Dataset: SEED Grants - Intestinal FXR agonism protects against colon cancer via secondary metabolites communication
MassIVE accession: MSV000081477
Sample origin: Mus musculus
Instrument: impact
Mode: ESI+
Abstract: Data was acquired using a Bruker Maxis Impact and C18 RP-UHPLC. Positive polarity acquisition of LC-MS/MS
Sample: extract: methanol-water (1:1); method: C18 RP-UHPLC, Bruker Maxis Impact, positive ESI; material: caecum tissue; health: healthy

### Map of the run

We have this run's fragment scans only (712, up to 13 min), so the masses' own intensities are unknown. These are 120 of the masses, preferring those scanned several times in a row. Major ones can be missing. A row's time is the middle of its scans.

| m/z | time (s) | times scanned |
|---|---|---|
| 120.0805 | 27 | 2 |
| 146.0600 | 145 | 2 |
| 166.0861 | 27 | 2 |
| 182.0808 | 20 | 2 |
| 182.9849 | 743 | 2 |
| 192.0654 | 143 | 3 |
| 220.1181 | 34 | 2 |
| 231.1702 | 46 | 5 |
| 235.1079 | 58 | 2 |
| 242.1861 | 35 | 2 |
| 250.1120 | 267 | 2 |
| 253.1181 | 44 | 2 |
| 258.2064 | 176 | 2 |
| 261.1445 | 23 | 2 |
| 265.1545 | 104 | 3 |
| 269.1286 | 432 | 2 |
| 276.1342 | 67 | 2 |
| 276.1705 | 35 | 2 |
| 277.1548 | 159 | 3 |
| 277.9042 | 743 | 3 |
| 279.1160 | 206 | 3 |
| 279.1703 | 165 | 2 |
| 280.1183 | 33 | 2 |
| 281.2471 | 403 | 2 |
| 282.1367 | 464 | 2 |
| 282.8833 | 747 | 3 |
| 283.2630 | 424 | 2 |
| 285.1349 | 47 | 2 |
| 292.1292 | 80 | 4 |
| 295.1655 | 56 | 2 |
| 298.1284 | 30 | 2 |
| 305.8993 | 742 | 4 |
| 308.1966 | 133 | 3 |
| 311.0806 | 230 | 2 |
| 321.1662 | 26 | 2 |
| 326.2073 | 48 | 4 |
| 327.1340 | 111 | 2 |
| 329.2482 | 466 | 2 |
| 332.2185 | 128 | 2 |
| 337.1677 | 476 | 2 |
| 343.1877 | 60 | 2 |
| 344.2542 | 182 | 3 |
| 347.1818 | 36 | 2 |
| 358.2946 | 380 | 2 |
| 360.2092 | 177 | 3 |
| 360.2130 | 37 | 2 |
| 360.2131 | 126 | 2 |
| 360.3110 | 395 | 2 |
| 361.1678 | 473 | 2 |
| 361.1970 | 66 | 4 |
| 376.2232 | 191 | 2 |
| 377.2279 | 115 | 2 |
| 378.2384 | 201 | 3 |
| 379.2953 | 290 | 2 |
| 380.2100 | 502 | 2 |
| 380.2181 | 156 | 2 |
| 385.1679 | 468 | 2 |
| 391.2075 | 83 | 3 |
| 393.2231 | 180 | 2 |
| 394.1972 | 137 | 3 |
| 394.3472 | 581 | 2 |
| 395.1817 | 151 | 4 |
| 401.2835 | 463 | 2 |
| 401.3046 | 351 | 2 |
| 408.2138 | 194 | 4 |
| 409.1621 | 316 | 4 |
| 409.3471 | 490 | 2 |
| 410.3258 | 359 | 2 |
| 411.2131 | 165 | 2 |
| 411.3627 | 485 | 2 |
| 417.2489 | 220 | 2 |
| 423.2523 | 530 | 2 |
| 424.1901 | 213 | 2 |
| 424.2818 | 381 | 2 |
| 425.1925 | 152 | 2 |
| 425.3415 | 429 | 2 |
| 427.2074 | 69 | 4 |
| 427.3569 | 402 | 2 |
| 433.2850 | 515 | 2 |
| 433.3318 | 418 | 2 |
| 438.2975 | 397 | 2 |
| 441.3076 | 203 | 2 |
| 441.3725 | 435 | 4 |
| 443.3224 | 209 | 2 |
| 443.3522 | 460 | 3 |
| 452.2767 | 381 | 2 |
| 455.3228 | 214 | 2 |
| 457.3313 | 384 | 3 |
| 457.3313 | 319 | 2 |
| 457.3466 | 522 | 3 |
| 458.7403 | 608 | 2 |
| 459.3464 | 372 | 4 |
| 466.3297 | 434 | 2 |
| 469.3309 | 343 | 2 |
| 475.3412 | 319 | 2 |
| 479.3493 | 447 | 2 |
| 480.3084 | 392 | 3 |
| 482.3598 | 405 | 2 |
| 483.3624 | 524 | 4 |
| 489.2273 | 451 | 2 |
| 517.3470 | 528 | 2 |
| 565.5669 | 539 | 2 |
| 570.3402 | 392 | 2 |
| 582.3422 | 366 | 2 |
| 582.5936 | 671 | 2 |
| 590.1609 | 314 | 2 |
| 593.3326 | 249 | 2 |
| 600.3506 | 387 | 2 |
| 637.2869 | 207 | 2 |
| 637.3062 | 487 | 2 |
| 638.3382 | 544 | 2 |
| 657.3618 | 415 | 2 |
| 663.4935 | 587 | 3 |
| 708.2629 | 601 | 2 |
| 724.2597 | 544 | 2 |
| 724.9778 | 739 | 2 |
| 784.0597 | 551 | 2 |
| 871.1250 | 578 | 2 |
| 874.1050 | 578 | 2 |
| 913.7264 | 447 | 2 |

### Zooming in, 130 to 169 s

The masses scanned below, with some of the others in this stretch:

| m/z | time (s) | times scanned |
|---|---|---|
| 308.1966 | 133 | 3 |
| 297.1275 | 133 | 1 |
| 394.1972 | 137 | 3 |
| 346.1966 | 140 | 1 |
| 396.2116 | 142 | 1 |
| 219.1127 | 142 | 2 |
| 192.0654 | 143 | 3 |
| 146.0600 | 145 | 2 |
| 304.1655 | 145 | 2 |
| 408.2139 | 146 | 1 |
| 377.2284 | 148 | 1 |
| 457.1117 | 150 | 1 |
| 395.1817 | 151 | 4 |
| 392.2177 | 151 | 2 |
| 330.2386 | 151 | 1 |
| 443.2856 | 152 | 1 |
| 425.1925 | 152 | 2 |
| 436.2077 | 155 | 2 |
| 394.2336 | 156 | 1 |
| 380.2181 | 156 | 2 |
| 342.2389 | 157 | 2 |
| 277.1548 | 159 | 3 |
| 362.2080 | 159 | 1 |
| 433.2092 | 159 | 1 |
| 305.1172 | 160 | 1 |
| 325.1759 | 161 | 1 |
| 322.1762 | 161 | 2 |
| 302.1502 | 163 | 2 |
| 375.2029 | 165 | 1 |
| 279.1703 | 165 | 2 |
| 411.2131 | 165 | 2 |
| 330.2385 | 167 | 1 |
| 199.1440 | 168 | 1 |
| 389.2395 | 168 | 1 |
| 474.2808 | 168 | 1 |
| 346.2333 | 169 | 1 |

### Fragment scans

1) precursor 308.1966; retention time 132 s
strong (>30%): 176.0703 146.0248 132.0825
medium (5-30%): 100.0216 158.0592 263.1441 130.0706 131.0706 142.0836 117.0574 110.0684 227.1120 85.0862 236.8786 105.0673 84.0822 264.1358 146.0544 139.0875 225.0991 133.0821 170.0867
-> Likely formula C16H25N3O3 ([M+H]+, ion C16H26N3O3+).
Peaks: 176.0703 C10H10NO2+; 158.0592 C10H8NO+; 131.0706 C6H11O3+

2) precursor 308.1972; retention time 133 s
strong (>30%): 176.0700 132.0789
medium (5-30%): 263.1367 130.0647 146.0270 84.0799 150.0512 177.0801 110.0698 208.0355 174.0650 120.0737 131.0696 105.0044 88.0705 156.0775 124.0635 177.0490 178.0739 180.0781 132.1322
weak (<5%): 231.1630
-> Ion formula probably C16H26N3O3+.
Peaks: 176.0700 C10H10NO2+; 130.0647 C9H8N+; 84.0799 C5H10N+

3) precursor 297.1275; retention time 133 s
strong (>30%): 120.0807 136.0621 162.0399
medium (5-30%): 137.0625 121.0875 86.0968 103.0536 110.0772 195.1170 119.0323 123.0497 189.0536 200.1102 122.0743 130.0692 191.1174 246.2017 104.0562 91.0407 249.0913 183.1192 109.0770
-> Tentatively H-Phe-Met-OH, CSCCC(NC(=O)C(N)Cc1ccccc1)C(=O)O or a related isomer (C14H20N2O3S, [M+H]+). This scan alone may not settle the call.
Possible structures for C14H20N2O3S [M+H]+ (probability): 42% H-Phe-Met-OH, CSCCC(NC(=O)C(N)Cc1ccccc1)C(=O)O; 58% other
Peaks: 200.1102 C10H18NOS+; 191.1174 C11H15N2O+; 189.0536 C11H9O3+; 183.1192 C11H19S+; 137.0625 C5H13O2S+; 136.0621 C7H8N2O+•; 130.0692 C6H12NS+; 121.0875 C8H11N+•; 120.0807 C8H10N+; 103.0536 C8H7+; 86.0968 C5H12N+

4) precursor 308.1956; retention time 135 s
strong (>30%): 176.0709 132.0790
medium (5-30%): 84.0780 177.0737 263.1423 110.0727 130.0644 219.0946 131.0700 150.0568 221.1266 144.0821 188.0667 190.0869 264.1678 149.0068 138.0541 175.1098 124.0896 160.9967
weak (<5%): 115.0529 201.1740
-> Ion formula probably C16H26N3O3+. This scan alone may not settle the call.
Peaks: 176.0709 C10H10NO2+; 138.0541 C7H8NO2+; 131.0700 C6H11O3+; 130.0644 C9H8N+

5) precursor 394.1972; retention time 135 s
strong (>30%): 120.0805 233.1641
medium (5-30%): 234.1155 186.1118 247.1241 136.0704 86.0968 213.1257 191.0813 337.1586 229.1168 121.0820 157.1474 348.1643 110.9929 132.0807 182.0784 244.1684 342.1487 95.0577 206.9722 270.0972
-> Ion formula probably C19H28N3O6+.
Possible structures for C19H27N3O6 [M+H]+ (probability): 16% Phe-Asp-Ile, CCC(C)C(NC(=O)C(CC(=O)O)NC(=O)C(N)Cc1ccccc1)C(=O)O; 8% Phe-Asp-Leu, CC(C)CC(NC(=O)C(CC(=O)O)NC(=O)C(N)Cc1ccccc1)C(=O)O; 6% Phe-Ile-Asp, CCC(C)C(NC(=O)C(N)Cc1ccccc1)C(=O)NC(CC(=O)O)C(=O)O; 5% Leu-Phe-Asp, CC(C)CC(N)C(=O)NC(Cc1ccccc1)C(=O)NC(CC(=O)O)C(=O)O; 65% other
Peaks: 270.0972 C12H16NO6+; 244.1684 C16H22NO+; 234.1155 C16H14N2+•; 233.1641 C14H21N2O+; 229.1168 C10H17N2O4+; 213.1257 C13H15N3+•; 191.0813 C10H11N2O2+; 186.1118 C9H16NO3+; 136.0704 C3H10N3O3+; 132.0807 C9H10N+; 120.0805 C8H10N+; 86.0968 C5H12N+

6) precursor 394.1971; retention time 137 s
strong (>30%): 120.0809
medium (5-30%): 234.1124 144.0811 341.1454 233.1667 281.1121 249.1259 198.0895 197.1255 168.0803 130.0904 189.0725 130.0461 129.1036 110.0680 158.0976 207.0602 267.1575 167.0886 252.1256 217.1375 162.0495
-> Likely formula C19H27N3O6 ([M+H]+, ion C19H28N3O6+).
Possible structures for C19H27N3O6 [M+H]+ (probability): 8% Leu-Phe-Asp, CC(C)CC(N)C(=O)NC(Cc1ccccc1)C(=O)NC(CC(=O)O)C(=O)O; 3% Ile-Phe-Asp, CCC(C)C(N)C(=O)NC(Cc1ccccc1)C(=O)NC(CC(=O)O)C(=O)O; 89% other
Peaks: 281.1121 C13H17N2O5+; 267.1575 C15H23O4+; 249.1259 C18H17O+; 234.1124 C13H16NO3+; 207.0602 C6H11N2O6+; 168.0803 C12H10N+; 144.0811 C10H10N+; 120.0809 C8H10N+

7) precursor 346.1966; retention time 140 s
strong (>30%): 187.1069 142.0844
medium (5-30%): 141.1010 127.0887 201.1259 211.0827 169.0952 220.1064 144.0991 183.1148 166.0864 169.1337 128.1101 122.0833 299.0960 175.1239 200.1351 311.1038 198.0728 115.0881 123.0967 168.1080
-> Ion formula probably C15H28N3O6+.
Possible structures for C15H27N3O6 [M+H]+ (probability): 20% Leu-Asp-Val, CC(C)CC(N)C(=O)NC(CC(=O)O)C(=O)NC(C(=O)O)C(C)C; 4% Asp-Val-Leu, CC(C)CC(NC(=O)C(NC(=O)C(N)CC(=O)O)C(C)C)C(=O)O; 3% Val-Asp-Ile, CCC(C)C(NC(=O)C(CC(=O)O)NC(=O)C(N)C(C)C)C(=O)O; 3% Asp-Ile-Val, CCC(C)C(NC(=O)C(N)CC(=O)O)C(=O)NC(C(=O)O)C(C)C; 70% other
Peaks: 211.0827 C10H13NO4+•; 201.1259 C12H15N3+•; 187.1069 C8H15N2O3+; 169.1337 C9H17N2O+; 166.0864 C9H12NO2+; 141.1010 C7H13N2O+

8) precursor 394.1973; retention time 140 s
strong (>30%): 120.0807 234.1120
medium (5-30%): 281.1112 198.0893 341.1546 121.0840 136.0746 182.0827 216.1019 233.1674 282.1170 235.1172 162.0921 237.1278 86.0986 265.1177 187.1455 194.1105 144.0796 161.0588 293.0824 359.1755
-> Likely formula C19H27N3O6 ([M+H]+, ion C19H28N3O6+). This scan alone may not settle the call.
Peaks: 281.1112 C13H17N2O5+; 265.1177 C13H17N2O4+; 237.1278 C17H17O+; 234.1120 C13H16NO3+; 216.1019 C13H14NO2+; 182.0827 C12H10N2+•; 161.0588 C10H9O2+; 144.0796 C10H10N+; 136.0746 C8H10NO+; 120.0807 C8H10N+

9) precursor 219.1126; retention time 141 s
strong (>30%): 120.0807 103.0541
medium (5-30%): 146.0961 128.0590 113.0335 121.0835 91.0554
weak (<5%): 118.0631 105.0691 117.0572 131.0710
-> Likely formula C12H14N2O2 ([M+H]+, ion C12H15N2O2+). This scan alone may not settle the call.
Possible structures for C12H14N2O2 [M+H]+ (probability): 40% Cyclo(L-Phe-Ala), CC1NC(=O)C(Cc2ccccc2)NC1=O; 60% other
Peaks: 146.0961 C10H12N+; 120.0807 C8H10N+; 113.0335 C4H5N2O2+; 105.0691 C8H9+; 103.0541 C8H7+

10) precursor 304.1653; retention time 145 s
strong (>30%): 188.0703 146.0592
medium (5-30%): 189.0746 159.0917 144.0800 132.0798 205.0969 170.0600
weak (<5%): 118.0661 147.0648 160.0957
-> Tentatively Val-trp, CC(C)C(N)C(=O)NC(Cc1c[nH]c2ccccc12)C(=O)O or a related isomer (C16H21N3O3, [M+H]+). Class: Carboxylic acids and derivatives.
Peaks: 205.0969 C11H13N2O2+; 188.0703 C11H10NO2+; 170.0600 C11H8NO+; 159.0917 C10H11N2+; 146.0592 C9H8NO+; 144.0800 C10H10N+; 132.0798 C9H10N+

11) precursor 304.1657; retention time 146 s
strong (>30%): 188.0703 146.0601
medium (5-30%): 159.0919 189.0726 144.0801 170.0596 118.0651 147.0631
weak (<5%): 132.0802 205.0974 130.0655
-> Tentatively Val-trp, CC(C)C(N)C(=O)NC(Cc1c[nH]c2ccccc12)C(=O)O or a related isomer (C16H21N3O3, [M+H]+).
Peaks: 188.0703 C11H10NO2+; 170.0596 C11H8NO+; 159.0919 C10H11N2+; 146.0601 C9H8NO+; 144.0801 C10H10N+; 132.0802 C9H10N+; 118.0651 C8H8N+

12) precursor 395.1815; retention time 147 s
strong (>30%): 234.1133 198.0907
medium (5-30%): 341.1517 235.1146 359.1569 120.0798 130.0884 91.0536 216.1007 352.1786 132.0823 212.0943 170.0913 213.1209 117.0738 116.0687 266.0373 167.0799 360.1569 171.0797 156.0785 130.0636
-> Small ions: 170.0913 C7H12N3O2+, 120.0798 C8H10N+, 91.0536 C7H7+.

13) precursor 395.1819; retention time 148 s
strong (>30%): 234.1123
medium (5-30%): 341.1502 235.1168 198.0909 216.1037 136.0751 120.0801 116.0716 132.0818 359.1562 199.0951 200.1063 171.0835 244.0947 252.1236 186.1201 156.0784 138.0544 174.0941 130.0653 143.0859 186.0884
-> Neutral losses: 3 H2O to 341.1502. Small ions: 143.0859 C11H11+, 138.0544 C7H8NO2+, 130.0653 C9H8N+, 120.0801 C8H10N+.

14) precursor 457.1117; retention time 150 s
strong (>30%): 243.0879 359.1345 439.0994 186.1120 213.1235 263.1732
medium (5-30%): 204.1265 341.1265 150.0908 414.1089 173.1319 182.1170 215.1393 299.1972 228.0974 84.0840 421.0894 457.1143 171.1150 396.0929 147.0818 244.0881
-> [M+H]+ of C17H21N4O9P, probably flavin mononucleotide, Cc1cc2nc3c(O)nc(=O)nc-3n(CC(O)C(O)C(O)COP(=O)(O)O)c2cc1C. Class: Pteridines and derivatives.
Possible structures for C17H21N4O9P [M+H]+ (probability): 76% flavin mononucleotide, Cc1cc2nc3c(O)nc(=O)nc-3n(CC(O)C(O)C(O)COP(=O)(O)O)c2cc1C; 9% Cc1cc2nc3c(=O)[nH]c(=O)nc-3n(CC(O)C(O)C(CO)OP(=O)(O)O)c2cc1C; 6% Cc1ccc2c(nc3c(=O)[nH]c(=O)nc-3n2CC(O)C(O)C(O)COP(=O)(O)O)c1C; 5% Cc1cc2nc3c(=O)[nH]c(=O)nc-3n(CC(O)C(OP(=O)(O)O)C(O)CO)c2cc1C; 3% Cc1cc2nc3c(=O)n(P(=O)(O)O)c(=O)nc-3n(CC(O)C(O)C(O)CO)c2cc1C; 1% other
Peaks: 457.1143 precursor; 439.0994 C17H20N4O8P+; 421.0894 C17H18N4O7P+; 396.0929 C16H19N3O7P+; 359.1345 C17H19N4O5+ from *CC(O)C(O)C(O)Cn1c2nc(=O)nc(O)c-2nc2cc(C)c(C)cc21; 341.1265 C15H22N2O5P+; 228.0974 C9H14N3O4+; 186.1120 C9H16NO3+; 182.1170 C10H16NO2+; 173.1319 C13H17+; 150.0908 C9H12NO+

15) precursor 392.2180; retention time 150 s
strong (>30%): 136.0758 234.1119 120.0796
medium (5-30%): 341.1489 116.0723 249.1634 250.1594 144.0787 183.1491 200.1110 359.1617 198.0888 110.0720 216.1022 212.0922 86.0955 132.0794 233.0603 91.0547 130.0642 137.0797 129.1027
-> Likely formula C20H29N3O5 ([M+H]+, ion C20H30N3O5+).
Possible structures for C20H29N3O5 [M+H]+ (probability): 23% Tyr-Ile-Pro, CCC(C)C(NC(=O)C(N)Cc1ccc(O)cc1)C(=O)N1CCCC1C(=O)O; 12% Leu-Tyr-Pro, CC(C)CC(N)C(=O)NC(Cc1ccc(O)cc1)C(=O)N1CCCC1C(=O)O; 11% Tyr-Leu-Pro, CC(C)CC(NC(=O)C(N)Cc1ccc(O)cc1)C(=O)N1CCCC1C(=O)O; 6% Ile-Tyr-Pro, CCC(C)C(N)C(=O)NC(Cc1ccc(O)cc1)C(=O)N1CCCC1C(=O)O; 48% other
Peaks: 250.1594 C18H20N+; 249.1634 C19H21+; 234.1119 C13H16NO3+; 216.1022 C13H14NO2+; 212.0922 C10H14NO4+; 198.0888 C10H14O4+•; 183.1491 C10H19N2O+; 136.0758 C8H10NO+; 130.0642 C9H8N+; 129.1027 C6H13N2O+; 120.0796 C8H10N+; 91.0547 C7H7+; 86.0955 C5H12N+

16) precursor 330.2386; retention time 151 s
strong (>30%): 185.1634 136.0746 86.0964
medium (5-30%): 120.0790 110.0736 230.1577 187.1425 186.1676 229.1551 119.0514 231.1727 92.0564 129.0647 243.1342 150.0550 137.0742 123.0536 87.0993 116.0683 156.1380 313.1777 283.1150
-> Ion formula probably C16H32N3O4+.
Possible structures for C16H31N3O4 [M+H]+ (probability): 15% Leu-Val-Val, CC(C)CC(N)C(=O)NC(C(=O)NC(C(=O)O)C(C)C)C(C)C; 8% CCCCC(CN(O)C=O)C(=O)NC(C(=O)N(C)C)C(C)(C)C; 5% Val-Ile-Val, CCC(C)C(NC(=O)C(N)C(C)C)C(=O)NC(C(=O)O)C(C)C; 4% Ile-Val-Val, CCC(C)C(N)C(=O)NC(C(=O)NC(C(=O)O)C(C)C)C(C)C; 68% other
Peaks: 243.1342 C11H19N2O4+; 231.1727 C14H21N3+•; 229.1551 C11H21N2O3+; 185.1634 C10H21N2O+; 156.1380 C9H18NO+; 150.0550 C8H8NO2+; 136.0746 C8H10NO+; 129.0647 C5H9N2O2+; 86.0964 C5H12N+

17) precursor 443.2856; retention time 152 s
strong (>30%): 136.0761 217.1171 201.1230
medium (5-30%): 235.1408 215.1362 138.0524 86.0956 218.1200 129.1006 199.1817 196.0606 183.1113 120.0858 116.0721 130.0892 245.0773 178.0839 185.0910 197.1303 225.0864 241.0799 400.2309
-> Ion formula probably C21H39N4O6+. The call may need more than this one scan.
Peaks: 400.2309 C18H32N4O6+•; 245.0773 C9H13N2O6+; 225.0864 C10H13N2O4+; 217.1171 C9H17N2O4+; 201.1230 C9H17N2O3+; 196.0606 C9H10NO4+; 185.0910 C8H13N2O3+; 136.0761 C8H10NO+; 86.0956 C5H12N+

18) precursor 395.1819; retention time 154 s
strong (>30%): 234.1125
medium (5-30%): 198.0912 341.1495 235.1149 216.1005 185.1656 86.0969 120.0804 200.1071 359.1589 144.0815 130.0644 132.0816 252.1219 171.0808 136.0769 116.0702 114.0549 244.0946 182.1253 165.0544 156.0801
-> Neutral losses: 3 H2O to 341.1495. Small ions: 156.0801 C11H10N+, 130.0644 C9H8N+, 120.0804 C8H10N+, 116.0702 C5H10NO2+, 114.0549 C5H8NO2+, 86.0969 C5H12N+. Commonly read as 86.0969 (leucine or isoleucine immonium), though other structures fit.

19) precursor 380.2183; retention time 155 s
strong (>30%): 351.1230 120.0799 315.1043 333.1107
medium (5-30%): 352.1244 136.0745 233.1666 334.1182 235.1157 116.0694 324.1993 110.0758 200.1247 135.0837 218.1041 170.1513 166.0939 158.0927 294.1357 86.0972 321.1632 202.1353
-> Ion formula probably C19H30N3O5+. This scan alone may not settle the call. Some main peaks are unassigned, so the spectrum may be mixed.

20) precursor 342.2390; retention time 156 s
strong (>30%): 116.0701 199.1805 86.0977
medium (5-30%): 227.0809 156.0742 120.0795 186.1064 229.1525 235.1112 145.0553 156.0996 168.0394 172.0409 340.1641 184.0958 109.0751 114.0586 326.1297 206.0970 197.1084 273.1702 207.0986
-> Likely formula C17H31N3O4 ([M+H]+, ion C17H32N3O4+).
Possible structures for C17H31N3O4 [M+H]+ (probability): 20% Leu-Ile-Pro, CCC(C)C(NC(=O)C(N)CC(C)C)C(=O)N1CCCC1C(=O)O; 18% Ile-Ile-Pro, CCC(C)C(N)C(=O)NC(C(=O)N1CCCC1C(=O)O)C(C)CC; 18% Ile-Leu-Pro, CCC(C)C(N)C(=O)NC(CC(C)C)C(=O)N1CCCC1C(=O)O; 17% Leu-Leu-Pro, CC(C)CC(N)C(=O)NC(CC(C)C)C(=O)N1CCCC1C(=O)O; 27% other
Peaks: 199.1805 C11H23N2O+; 184.0958 C9H14NO3+; 168.0394 C6H6N3O3+; 120.0795 C8H10N+; 116.0701 C5H10NO2+; 109.0751 C6H9N2+

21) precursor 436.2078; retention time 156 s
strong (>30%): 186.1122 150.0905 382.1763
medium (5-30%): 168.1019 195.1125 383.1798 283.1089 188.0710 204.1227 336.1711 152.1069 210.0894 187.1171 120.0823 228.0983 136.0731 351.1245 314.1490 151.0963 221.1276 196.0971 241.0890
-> Neutral losses: 3 H2O to 382.1763. Small ions: 168.1019 C9H14NO2+, 152.1069 C9H14NO+.

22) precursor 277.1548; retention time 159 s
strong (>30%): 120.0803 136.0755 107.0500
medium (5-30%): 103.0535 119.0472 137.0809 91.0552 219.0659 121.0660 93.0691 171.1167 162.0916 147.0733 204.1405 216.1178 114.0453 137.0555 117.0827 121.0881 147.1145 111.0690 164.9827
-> Likely formula C15H20N2O3 ([M+H]+, ion C15H21N2O3+). This scan alone may not settle the call.
Possible structures for C15H20N2O3 [M+H]+ (probability): 17% Cyclo(Tyr-Leu), CC(C)CC1NC(=O)C(Cc2ccc(O)cc2)NC1=O; 4% CCC(C)C1NC(=O)C(Cc2ccc(O)cc2)NC1=O; 79% other
Peaks: 171.1167 C13H15+; 162.0916 C10H12NO+; 136.0755 C8H10NO+; 120.0803 C8H10N+; 103.0535 C8H7+; 93.0691 C7H9+

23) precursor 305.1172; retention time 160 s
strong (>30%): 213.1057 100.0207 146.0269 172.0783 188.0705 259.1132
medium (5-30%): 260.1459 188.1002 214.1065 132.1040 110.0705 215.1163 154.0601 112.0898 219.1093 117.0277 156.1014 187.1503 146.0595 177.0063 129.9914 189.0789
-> Ion formula probably C12H21N2O5S+. This scan alone may not settle the call.
Peaks: 213.1057 C10H17N2OS+; 188.0705 C11H10NO2+; 172.0783 C8H14NOS+; 156.1014 C8H14NO2+; 146.0595 C9H8NO+; 146.0269 C5H8NO2S+; 100.0207 C4H6NS+

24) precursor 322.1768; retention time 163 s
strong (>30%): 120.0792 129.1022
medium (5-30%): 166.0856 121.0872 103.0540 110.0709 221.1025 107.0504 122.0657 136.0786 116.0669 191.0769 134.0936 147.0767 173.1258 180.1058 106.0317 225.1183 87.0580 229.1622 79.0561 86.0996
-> Likely formula C16H23N3O4 ([M+H]+, ion C16H24N3O4+).

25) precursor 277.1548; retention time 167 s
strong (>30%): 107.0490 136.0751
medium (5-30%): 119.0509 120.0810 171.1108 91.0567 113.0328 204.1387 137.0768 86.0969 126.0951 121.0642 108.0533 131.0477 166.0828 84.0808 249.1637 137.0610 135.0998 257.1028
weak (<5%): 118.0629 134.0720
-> Likely Cyclo(Tyr-Leu), CC(C)CC1NC(=O)C(Cc2ccc(O)cc2)NC1=O or a close isomer (C15H20N2O3, [M+H]+).
Peaks: 204.1387 C13H18NO+; 136.0751 C8H10NO+; 121.0642 C8H9O+; 120.0810 C8H10N+; 107.0490 C7H7O+; 86.0969 C5H12N+; 84.0808 C5H10N+

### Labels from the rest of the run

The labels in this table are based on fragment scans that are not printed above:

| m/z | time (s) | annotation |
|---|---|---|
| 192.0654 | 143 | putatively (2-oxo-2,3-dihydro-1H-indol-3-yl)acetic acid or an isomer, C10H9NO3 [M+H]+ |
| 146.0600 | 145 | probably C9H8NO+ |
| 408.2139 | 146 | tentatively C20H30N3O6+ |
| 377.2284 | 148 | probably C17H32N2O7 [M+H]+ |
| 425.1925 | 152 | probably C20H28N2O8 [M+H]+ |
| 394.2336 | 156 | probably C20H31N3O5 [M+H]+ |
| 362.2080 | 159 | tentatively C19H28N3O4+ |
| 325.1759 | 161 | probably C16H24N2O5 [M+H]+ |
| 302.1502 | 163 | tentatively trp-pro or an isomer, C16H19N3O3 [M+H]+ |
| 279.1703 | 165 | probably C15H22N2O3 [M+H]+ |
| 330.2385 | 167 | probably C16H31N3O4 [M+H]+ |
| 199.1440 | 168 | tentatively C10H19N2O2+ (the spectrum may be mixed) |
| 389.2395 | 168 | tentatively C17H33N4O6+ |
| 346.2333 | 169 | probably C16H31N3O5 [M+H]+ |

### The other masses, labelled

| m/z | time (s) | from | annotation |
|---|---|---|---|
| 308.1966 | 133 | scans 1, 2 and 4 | probably C16H25N3O3 [M+H]+ |
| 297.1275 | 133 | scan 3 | tentatively H-Phe-Met-OH or an isomer, C14H20N2O3S [M+H]+ |
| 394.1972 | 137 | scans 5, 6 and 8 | probably C19H27N3O6 [M+H]+ |
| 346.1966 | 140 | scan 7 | tentatively C15H28N3O6+ |
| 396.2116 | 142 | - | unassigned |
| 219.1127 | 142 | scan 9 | probably C12H14N2O2 [M+H]+ |
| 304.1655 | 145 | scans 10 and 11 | tentatively Val-trp or an isomer, C16H21N3O3 [M+H]+ |
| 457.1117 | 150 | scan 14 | likely flavin mononucleotide, C17H21N4O9P [M+H]+ |
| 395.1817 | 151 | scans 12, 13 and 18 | unassigned |
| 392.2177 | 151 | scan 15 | probably C20H29N3O5 [M+H]+ |
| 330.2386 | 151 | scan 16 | tentatively C16H32N3O4+ |
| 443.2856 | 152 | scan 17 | tentatively C21H39N4O6+ |
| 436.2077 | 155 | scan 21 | unassigned |
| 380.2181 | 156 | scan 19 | tentatively C19H30N3O5+ (the spectrum may be mixed) |
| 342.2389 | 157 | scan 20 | probably C17H31N3O4 [M+H]+ |
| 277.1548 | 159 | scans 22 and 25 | likely Cyclo(Tyr-Leu) or an isomer, C15H20N2O3 [M+H]+ |
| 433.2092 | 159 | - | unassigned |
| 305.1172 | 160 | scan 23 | tentatively C12H21N2O5S+ |
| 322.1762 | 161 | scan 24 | probably C16H23N3O4 [M+H]+ |
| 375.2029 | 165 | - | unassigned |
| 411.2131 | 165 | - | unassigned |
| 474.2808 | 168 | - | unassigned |